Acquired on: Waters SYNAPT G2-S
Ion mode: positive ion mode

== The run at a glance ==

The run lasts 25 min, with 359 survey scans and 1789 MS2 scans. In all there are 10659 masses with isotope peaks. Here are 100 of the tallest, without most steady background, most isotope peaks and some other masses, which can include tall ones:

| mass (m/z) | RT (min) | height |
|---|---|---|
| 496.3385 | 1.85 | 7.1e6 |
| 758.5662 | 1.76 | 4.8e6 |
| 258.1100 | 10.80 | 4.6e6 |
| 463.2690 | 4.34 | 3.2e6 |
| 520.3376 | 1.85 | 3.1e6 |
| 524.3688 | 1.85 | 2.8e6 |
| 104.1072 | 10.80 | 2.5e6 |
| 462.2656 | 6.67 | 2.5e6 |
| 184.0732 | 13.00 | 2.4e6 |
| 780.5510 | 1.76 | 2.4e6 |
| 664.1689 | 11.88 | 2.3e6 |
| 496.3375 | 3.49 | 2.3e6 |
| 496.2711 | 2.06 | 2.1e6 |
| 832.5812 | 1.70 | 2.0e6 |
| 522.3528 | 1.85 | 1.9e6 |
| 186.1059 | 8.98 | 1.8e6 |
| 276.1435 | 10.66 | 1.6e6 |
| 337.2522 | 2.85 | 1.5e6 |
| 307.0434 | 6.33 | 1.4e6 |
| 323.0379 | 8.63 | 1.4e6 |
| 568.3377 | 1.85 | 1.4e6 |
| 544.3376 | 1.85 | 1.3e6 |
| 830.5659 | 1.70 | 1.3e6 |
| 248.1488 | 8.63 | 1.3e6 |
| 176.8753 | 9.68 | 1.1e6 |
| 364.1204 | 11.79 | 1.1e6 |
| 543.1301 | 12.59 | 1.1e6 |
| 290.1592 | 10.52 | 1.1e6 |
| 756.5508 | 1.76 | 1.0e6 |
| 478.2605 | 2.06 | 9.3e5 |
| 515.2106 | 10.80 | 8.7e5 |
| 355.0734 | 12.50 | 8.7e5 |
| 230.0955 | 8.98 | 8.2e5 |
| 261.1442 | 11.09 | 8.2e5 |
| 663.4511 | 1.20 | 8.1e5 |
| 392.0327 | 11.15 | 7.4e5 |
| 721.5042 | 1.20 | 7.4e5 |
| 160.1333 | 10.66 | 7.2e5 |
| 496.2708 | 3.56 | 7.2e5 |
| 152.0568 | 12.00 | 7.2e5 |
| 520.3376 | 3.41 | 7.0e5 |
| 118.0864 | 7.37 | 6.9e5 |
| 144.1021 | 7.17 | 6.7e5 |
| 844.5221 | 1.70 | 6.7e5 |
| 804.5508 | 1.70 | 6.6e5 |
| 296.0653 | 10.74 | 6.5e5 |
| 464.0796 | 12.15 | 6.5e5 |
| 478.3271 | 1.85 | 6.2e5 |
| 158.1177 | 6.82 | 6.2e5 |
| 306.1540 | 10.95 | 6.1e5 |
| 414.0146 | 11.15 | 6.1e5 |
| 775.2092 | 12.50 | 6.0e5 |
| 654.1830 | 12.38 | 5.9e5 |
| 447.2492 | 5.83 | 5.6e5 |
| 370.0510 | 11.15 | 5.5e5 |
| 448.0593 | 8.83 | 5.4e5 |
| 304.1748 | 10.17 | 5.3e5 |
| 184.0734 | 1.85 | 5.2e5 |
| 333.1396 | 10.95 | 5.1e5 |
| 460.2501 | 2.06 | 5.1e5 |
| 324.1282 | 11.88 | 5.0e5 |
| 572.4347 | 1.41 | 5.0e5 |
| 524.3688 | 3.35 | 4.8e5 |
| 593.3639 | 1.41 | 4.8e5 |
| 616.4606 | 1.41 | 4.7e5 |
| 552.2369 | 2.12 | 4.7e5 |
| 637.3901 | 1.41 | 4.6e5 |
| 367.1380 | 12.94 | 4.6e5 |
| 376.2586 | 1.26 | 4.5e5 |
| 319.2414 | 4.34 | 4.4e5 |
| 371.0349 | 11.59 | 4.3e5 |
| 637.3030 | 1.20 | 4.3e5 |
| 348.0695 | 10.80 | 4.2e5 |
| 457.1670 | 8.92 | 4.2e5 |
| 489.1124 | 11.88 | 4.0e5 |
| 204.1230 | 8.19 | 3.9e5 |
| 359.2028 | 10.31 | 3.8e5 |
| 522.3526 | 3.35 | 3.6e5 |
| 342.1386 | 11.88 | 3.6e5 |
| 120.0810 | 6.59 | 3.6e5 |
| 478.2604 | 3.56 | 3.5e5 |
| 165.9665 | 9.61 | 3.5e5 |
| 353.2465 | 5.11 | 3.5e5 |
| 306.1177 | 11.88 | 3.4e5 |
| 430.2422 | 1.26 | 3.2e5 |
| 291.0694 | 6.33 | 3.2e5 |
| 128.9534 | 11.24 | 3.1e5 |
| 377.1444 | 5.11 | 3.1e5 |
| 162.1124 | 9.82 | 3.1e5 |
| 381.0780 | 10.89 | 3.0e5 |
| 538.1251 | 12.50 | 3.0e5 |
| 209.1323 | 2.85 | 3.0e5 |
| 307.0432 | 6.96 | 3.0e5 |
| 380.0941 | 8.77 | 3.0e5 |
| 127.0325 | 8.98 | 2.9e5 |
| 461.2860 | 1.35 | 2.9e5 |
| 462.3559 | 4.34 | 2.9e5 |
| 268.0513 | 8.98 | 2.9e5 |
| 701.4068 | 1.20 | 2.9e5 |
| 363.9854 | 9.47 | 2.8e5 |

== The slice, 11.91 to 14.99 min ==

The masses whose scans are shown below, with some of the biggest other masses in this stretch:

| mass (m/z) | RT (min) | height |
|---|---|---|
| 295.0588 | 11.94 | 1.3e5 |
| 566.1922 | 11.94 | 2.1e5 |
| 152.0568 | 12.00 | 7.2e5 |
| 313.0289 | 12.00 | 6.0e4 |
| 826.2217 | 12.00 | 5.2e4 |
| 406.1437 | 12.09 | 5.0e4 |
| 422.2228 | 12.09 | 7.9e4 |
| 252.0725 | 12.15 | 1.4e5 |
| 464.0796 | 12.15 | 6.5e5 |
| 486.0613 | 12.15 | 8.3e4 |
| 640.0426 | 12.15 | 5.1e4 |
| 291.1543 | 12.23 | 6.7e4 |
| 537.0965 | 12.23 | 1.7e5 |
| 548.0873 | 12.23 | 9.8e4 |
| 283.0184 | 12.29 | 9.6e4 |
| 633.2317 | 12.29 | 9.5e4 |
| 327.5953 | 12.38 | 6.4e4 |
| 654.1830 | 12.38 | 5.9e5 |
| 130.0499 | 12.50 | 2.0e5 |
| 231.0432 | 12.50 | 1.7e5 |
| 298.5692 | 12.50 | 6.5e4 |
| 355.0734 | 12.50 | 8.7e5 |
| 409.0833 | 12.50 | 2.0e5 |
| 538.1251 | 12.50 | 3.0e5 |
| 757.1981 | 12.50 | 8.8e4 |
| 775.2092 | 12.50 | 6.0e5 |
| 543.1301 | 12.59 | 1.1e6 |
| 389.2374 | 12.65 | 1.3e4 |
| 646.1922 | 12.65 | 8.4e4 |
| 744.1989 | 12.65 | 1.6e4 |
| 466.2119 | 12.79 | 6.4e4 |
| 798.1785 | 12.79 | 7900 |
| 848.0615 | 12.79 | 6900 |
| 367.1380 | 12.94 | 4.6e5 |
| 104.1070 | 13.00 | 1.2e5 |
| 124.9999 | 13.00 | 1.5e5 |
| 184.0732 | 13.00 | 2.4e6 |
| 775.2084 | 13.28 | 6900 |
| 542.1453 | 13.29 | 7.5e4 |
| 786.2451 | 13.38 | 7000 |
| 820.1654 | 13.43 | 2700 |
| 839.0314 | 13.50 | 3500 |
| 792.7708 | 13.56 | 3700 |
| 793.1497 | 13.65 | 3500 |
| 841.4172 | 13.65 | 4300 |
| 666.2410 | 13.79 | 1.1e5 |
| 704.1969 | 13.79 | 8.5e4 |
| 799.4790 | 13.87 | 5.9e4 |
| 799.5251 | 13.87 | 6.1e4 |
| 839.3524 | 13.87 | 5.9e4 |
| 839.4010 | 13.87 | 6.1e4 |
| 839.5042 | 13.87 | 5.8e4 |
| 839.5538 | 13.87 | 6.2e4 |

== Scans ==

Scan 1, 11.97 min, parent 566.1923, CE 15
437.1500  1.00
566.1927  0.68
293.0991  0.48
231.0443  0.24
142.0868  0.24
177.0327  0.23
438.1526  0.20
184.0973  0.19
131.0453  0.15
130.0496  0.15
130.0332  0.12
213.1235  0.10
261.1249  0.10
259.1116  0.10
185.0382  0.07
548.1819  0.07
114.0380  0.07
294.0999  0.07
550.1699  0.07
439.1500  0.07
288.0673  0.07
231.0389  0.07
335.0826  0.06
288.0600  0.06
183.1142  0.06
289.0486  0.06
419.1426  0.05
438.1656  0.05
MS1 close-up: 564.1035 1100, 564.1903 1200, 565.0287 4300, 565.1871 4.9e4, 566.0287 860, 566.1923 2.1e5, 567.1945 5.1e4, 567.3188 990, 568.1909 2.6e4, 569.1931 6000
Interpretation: Neutral losses: C5H7NO3 to 437.1500. Low-mass fragments fit 142.0868 C7H12NO2+, 130.0496 C5H8NO3+. Ranked ion formulas (unconfirmed): C29H32N3O7S+, score 0.09.

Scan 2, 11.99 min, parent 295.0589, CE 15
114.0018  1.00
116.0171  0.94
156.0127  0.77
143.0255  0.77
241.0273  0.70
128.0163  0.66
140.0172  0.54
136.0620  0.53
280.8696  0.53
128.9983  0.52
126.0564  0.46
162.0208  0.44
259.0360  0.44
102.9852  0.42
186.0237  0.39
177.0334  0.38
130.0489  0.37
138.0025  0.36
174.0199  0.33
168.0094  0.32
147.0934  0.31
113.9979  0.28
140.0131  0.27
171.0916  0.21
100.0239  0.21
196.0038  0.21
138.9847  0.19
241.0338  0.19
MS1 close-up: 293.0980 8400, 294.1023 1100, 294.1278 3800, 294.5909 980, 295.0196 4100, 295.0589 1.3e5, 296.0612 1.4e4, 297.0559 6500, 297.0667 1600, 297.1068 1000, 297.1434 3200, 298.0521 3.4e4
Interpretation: Neutral losses: 3 H2O to 241.0273.

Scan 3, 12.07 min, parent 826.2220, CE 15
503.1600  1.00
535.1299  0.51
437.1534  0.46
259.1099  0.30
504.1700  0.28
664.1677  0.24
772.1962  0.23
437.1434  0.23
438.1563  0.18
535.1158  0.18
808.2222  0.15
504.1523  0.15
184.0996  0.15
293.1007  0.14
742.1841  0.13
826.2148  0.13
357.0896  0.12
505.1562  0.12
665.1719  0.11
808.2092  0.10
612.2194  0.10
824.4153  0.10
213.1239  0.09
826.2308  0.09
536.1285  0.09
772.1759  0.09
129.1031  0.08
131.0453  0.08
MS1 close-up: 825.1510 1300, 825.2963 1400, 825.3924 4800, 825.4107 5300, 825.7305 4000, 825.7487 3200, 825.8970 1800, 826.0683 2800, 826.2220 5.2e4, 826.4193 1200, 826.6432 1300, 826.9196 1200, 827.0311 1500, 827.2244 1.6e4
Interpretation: Neutral losses: 3 H2O to 772.1962. Low-mass fragments fit 129.1031 C6H13N2O+.

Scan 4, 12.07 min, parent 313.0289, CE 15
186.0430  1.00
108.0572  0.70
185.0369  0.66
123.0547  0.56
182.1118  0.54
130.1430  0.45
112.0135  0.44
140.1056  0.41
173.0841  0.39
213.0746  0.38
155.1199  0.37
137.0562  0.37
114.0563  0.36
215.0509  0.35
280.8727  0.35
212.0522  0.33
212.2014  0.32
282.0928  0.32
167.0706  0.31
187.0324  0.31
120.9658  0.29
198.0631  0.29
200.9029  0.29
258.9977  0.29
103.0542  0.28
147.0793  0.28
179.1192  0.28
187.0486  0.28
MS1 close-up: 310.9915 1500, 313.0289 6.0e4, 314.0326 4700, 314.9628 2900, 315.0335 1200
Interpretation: Best ion formula, uncertain: C7H15NaO10P+. This scan alone may not settle the call. Much of the strong signal is not assigned to this ion.

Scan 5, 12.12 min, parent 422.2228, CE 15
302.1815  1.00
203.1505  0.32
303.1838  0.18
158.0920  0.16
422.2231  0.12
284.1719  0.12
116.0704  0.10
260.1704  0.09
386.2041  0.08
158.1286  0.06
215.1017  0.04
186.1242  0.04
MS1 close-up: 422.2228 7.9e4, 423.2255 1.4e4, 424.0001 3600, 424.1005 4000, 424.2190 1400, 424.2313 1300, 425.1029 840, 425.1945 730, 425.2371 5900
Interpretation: Low-mass fragments fit 158.1286 C7H16N3O+, 158.0920 C6H12N3O2+, 116.0704 C5H10NO2+. Ranked ion formulas (unconfirmed): C16H32N5O8+, score 0.27.

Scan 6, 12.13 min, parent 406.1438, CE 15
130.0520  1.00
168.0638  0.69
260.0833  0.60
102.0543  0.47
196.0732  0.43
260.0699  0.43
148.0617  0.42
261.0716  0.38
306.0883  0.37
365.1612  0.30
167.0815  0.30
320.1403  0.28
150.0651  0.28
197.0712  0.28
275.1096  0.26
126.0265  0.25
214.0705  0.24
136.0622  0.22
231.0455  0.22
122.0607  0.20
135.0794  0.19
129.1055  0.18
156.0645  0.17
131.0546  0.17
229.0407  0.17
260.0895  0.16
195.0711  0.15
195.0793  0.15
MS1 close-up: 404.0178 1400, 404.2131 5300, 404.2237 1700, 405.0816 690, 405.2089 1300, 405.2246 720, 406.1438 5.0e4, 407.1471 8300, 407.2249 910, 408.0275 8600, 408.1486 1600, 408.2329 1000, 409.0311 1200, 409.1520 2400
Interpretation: [M+H]+ of C15H23N3O10; a weak lead is H-gamma-Glu-gamma-Glu-Glu-OH, NC(CCC(=O)NC(CCC(=O)NC(CCC(=O)O)C(=O)O)C(=O)O)C(=O)O or something close to it. (p = 0.52). Class: Carboxylic acids and derivatives. This scan alone may not settle the call.
Structure candidates for C15H23N3O10 [M+H]+, most likely first:
40% H-gamma-Glu-gamma-Glu-Glu-OH, NC(CCC(=O)NC(CCC(=O)NC(CCC(=O)O)C(=O)O)C(=O)O)C(=O)O
3% H-Glu-Glu-Glu-OH, NC(CCC(=O)O)C(=O)NC(CCC(=O)O)C(=O)NC(CCC(=O)O)C(=O)O
57% not listed
Fragment ions:
275.1096 = C7H19N2O9+
261.0716 = C9H13N2O7+
260.0895 = C11H16O7+•
231.0455 = C4H11N2O9+
214.0705 = C9H12NO5+
197.0712 = C12H9N2O+
196.0732 = C10H12O4+•
167.0815 = C8H11N2O2+
136.0622 = C7H8N2O+•
135.0794 = C7H9N3+•
130.0520 = C8H6N2+•
122.0607 = C7H8NO+
102.0543 = C4H8NO2+

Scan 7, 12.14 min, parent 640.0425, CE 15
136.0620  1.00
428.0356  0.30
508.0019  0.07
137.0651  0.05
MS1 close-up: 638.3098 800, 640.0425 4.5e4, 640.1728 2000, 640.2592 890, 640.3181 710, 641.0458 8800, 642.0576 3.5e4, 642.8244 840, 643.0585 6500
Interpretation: [M+H]+ of C15H24N5O17P3; a weak lead is Nc1ncnc2c1ncn2C1OC(COP(=O)(O)OP(=O)(O)OCC(O)C(O)C(O)C=O)C(O)C1OP(=O)(O)O or something close to it. (p = 0.53). Class: Purine nucleotides.
Structure candidates for C15H24N5O17P3 [M+H]+, most likely first:
14% Nc1ncnc2c1ncn2C1OC(COP(=O)(O)OP(=O)(O)OCC(O)C(O)C(O)C=O)C(O)C1OP(=O)(O)O
5% Nc1ncnc2c1ncn2C1OC(COP(=O)(O)OP(=O)(O)OCC2OC(O)C(O)C2O)C(O)C1OP(=O)(O)O
3% ADP-ribose 2'-phosphate, Nc1ncnc2c1ncn2C1OC(COP(=O)(O)OP(=O)(O)OC2OC(CO)C(O)C2O)C(O)C1OP(=O)(O)O
78% not listed
Fragment ions:
136.0620 = C5H6N5+

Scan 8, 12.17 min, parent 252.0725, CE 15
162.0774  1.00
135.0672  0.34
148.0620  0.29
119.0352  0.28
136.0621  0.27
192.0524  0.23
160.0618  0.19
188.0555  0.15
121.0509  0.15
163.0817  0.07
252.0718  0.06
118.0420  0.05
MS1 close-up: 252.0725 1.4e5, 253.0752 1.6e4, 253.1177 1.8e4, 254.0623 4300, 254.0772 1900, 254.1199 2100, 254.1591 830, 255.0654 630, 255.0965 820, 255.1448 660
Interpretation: [M+H]+ of C9H9N5O4; a weak lead is 2-(9H-purin-6-ylamino)butanedioic acid, O=C(O)CC(Nc1ncnc2[nH]cnc12)C(=O)O or something close to it. (p = 0.51). Class: Carboxylic acids and derivatives.
Structure candidates for C9H9N5O4 [M+H]+, most likely first:
50% 2-(9H-purin-6-ylamino)butanedioic acid, O=C(O)CC(Nc1ncnc2[nH]cnc12)C(=O)O
4% O=C(O)CC(N=c1ncnc2[nH][nH]cc1-2)C(=O)O (in silico)
46% not listed
Fragment ions:
252.0718 = C9H10N5O4+ (precursor)
192.0524 = C7H6N5O2+
162.0774 = C7H8N5+
160.0618 = C7H6N5+
148.0620 = C6H6N5+
136.0621 = C5H6N5+
135.0672 = C6H7N4+
121.0509 = C5H5N4+
119.0352 = C5H3N4+

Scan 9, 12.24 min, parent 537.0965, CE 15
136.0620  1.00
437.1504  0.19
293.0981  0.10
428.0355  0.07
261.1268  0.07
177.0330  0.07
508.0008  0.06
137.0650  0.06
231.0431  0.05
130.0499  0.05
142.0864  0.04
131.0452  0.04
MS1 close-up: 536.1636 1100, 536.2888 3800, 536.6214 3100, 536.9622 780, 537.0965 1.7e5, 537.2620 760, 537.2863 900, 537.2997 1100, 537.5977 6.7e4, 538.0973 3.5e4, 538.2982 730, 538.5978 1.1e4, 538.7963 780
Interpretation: Unknown.

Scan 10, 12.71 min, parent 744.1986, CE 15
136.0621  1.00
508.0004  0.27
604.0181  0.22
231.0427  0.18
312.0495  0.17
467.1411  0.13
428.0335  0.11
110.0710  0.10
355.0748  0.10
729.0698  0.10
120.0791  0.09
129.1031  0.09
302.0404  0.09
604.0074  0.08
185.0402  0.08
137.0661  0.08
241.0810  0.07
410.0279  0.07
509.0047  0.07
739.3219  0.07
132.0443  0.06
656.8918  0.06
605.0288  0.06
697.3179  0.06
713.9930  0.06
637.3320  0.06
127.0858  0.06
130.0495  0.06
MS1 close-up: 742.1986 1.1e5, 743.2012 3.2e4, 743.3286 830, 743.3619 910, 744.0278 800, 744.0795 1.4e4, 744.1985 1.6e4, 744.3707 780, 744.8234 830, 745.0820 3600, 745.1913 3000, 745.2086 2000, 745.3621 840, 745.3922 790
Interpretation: Low-mass fragments fit 130.0495 C5H8NO3+, 129.1031 C6H13N2O+, 110.0710 C5H8N3+. The spectrum may be mixed.

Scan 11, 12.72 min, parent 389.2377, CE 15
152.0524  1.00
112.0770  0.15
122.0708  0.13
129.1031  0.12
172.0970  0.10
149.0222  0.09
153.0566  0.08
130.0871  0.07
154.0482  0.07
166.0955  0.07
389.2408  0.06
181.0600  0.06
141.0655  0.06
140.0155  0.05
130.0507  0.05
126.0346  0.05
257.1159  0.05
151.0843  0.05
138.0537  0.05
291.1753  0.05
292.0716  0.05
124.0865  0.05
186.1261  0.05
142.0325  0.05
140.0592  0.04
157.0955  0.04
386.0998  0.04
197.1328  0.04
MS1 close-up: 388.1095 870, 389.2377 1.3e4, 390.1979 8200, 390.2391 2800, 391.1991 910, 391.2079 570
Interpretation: Low-mass fragments fit 141.0655 C6H9N2O2+, 130.0871 C6H12NO2+, 130.0507 C5H8NO3+, 129.1031 C6H13N2O+, 122.0708 C6H8N3+.

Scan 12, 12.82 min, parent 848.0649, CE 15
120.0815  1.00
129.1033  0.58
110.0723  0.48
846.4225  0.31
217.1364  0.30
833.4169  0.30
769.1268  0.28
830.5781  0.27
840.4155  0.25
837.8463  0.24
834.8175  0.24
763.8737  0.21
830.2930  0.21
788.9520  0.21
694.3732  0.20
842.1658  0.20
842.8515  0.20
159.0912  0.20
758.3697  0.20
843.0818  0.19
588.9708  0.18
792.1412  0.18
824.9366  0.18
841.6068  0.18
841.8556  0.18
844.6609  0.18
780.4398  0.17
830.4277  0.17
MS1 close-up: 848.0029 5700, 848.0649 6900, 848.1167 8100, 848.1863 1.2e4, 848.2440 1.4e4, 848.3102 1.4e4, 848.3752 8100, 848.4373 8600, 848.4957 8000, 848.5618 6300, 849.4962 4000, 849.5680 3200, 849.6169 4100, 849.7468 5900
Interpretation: Low-mass fragments fit 159.0912 C10H11N2+, 120.0815 C8H10N+. Possible markers: 159.0912 (tryptophan immonium), 120.0815 (phenylalanine immonium). The spectrum may be mixed.

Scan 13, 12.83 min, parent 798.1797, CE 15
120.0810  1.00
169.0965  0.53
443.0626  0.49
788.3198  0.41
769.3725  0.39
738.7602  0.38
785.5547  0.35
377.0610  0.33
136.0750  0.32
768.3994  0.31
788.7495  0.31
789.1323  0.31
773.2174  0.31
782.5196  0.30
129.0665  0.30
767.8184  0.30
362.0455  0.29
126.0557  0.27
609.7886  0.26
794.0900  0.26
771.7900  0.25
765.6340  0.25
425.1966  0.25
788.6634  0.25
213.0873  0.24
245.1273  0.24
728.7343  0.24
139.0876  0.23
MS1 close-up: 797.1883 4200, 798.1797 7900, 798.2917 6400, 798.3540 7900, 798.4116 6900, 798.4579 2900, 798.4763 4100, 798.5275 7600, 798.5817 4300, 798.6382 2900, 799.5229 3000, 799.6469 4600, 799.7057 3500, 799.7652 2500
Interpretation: Low-mass fragments fit 126.0557 C6H8NO2+, 120.0810 C8H10N+. Possible markers: 120.0810 (phenylalanine immonium). The spectrum may be mixed.

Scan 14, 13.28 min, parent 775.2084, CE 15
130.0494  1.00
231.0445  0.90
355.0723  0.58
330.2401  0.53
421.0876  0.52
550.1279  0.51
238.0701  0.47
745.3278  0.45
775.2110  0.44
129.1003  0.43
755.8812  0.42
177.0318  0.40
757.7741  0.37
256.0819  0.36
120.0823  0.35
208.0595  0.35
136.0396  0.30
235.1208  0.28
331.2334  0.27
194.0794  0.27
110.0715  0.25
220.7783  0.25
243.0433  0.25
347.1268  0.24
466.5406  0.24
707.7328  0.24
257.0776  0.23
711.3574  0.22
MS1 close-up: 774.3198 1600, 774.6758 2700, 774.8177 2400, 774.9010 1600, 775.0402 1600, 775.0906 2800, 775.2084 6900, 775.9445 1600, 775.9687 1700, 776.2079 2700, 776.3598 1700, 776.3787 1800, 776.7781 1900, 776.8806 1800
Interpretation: Low-mass fragments fit 130.0494 C5H8NO3+. The spectrum may be mixed.

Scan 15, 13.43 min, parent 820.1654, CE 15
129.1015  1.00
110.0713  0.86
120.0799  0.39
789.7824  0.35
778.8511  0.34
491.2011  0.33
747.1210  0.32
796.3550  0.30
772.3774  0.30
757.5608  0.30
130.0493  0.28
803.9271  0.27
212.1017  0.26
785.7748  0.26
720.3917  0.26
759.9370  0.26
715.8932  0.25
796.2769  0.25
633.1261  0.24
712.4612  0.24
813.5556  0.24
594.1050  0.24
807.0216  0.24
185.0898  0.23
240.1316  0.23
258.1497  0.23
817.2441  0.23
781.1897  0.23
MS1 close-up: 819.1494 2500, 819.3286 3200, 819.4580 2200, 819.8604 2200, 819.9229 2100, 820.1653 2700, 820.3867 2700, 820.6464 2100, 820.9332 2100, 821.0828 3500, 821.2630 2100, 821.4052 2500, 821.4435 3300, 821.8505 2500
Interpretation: Low-mass fragments fit 130.0493 C5H8NO3+, 120.0799 C8H10N+. Possible markers: 120.0799 (phenylalanine immonium). The spectrum may be mixed.

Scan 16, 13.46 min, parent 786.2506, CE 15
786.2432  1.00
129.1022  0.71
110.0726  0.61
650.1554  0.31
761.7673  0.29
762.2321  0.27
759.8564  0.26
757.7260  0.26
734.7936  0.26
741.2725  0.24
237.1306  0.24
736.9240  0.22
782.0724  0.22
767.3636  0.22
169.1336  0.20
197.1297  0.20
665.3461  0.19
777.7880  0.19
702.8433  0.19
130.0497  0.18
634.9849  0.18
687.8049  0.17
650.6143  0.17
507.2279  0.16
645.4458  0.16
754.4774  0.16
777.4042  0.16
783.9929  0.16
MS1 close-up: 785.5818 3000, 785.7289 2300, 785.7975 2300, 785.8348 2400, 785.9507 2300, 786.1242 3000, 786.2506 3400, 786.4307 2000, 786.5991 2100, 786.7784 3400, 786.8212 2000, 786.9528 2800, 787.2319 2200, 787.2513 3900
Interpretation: Low-mass fragments fit 130.0497 C5H8NO3+. The spectrum may be mixed.

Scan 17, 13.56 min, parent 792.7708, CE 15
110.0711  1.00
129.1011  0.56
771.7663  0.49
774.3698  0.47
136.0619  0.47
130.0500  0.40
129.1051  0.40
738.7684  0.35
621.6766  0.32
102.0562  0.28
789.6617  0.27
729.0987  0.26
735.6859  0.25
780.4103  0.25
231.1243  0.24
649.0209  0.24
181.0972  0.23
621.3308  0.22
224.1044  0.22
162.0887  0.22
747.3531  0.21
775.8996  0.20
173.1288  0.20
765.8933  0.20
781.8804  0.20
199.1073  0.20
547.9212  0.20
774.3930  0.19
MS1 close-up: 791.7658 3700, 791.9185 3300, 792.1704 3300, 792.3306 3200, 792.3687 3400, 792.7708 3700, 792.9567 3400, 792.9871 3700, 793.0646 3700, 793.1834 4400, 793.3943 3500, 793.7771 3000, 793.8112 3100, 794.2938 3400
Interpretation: Low-mass fragments fit 130.0500 C5H8NO3+, 110.0711 C5H8N3+. Possible markers: 110.0711 (histidine immonium). The spectrum may be mixed.

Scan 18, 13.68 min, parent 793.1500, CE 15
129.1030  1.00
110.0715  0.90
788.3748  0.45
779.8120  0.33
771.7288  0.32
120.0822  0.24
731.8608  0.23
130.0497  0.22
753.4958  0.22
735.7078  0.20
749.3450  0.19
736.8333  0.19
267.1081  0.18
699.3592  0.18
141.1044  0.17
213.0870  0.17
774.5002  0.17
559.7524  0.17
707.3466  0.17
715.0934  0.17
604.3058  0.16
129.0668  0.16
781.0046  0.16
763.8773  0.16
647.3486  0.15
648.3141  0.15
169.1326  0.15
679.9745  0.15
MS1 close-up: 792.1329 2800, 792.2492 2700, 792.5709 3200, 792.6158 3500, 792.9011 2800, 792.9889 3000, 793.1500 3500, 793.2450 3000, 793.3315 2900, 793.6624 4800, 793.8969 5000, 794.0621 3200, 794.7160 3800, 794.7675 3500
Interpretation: Low-mass fragments fit 130.0497 C5H8NO3+, 129.1030 C6H13N2O+. The spectrum may be mixed.

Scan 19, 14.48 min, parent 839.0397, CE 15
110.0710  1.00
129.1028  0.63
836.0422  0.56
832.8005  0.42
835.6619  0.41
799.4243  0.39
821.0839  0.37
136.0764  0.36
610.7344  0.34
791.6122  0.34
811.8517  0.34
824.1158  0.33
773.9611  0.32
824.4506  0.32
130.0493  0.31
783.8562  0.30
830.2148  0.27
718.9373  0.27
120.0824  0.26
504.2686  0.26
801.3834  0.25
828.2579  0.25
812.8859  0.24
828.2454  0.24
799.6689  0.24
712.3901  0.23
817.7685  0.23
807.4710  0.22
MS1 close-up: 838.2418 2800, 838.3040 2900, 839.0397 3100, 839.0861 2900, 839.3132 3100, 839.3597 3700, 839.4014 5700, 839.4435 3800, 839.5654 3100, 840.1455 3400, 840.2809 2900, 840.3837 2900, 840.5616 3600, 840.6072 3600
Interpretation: Low-mass fragments fit 136.0764 C8H10NO+, 130.0493 C5H8NO3+, 129.1028 C6H13N2O+, 110.0710 C5H8N3+. Possible markers: 136.0764 (tyrosine immonium), 110.0710 (histidine immonium). The spectrum may be mixed.

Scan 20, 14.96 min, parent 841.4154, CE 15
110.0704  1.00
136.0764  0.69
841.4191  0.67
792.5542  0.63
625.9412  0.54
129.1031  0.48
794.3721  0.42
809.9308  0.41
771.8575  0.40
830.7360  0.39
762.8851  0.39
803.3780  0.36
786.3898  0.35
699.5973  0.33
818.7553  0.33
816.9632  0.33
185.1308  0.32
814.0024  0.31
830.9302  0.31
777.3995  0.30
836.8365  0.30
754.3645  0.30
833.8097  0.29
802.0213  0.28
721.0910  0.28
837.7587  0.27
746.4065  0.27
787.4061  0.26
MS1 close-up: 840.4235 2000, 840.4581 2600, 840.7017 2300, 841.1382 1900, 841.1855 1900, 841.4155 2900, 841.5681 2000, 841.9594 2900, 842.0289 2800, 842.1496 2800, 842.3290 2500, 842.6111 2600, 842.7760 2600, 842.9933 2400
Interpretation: Neutral losses: CH2O2 + H2O to 777.3995. Low-mass fragments fit 136.0764 C8H10NO+, 129.1031 C6H13N2O+, 110.0704 C5H8N3+. Possible markers: 136.0764 (tyrosine immonium), 110.0704 (histidine immonium). The spectrum may be mixed.

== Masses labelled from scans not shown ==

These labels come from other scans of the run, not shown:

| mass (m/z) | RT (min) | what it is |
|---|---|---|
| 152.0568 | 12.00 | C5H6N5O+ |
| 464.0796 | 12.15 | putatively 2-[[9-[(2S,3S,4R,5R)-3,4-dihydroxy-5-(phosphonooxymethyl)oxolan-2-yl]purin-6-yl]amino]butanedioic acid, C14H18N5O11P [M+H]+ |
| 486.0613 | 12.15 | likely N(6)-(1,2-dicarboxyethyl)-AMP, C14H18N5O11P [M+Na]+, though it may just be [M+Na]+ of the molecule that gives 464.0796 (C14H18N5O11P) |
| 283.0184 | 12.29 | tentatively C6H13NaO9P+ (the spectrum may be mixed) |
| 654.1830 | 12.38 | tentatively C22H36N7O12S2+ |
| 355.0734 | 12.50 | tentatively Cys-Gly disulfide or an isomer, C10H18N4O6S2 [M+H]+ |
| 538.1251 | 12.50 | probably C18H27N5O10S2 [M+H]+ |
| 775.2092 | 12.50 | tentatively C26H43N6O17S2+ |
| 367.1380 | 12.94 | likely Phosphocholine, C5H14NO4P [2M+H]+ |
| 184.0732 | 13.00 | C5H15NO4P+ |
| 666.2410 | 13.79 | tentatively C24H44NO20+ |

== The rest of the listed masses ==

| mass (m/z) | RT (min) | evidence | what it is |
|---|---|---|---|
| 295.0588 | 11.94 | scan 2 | not assigned |
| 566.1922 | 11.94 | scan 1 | not assigned |
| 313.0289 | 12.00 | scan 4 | tentatively C7H15NaO10P+ (the spectrum may be mixed) |
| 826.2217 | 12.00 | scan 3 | not assigned |
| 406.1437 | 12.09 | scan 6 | tentatively H-gamma-Glu-gamma-Glu-Glu-OH or an isomer, C15H23N3O10 [M+H]+ |
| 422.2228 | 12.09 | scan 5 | not assigned |
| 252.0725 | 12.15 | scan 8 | tentatively 2-(9H-purin-6-ylamino)butanedioic acid or an isomer, C9H9N5O4 [M+H]+ |
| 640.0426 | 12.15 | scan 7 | tentatively Nc1ncnc2c1ncn2C1OC(COP(=O)(O)OP(=O)(O)OCC(O)C(O)C(O)C=O)C(O)C1OP(=O)(O)O or an isomer, C15H24N5O17P3 [M+H]+ |
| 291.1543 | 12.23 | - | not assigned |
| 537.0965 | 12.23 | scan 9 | not assigned |
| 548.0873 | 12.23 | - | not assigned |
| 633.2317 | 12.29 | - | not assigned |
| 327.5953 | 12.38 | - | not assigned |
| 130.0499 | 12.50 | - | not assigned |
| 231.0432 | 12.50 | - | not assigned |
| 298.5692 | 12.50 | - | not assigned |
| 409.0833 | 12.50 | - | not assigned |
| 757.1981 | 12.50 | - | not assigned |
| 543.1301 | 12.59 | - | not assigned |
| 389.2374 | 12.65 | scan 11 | not assigned |
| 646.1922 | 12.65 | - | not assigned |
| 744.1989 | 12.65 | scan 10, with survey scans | probably an isotope peak of 742.1985 |
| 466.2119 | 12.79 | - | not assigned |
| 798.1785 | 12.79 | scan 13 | not assigned |
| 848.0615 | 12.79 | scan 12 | not assigned |
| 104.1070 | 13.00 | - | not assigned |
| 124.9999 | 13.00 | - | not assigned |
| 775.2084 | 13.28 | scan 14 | not assigned |
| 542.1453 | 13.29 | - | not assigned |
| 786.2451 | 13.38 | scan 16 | not assigned |
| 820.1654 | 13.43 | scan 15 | not assigned |
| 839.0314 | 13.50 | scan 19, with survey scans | probably an isotope peak of 838.0178 |
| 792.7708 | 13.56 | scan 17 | not assigned |
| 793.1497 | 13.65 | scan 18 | not assigned |
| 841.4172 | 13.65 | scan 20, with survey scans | probably an isotope peak of 840.7449 |
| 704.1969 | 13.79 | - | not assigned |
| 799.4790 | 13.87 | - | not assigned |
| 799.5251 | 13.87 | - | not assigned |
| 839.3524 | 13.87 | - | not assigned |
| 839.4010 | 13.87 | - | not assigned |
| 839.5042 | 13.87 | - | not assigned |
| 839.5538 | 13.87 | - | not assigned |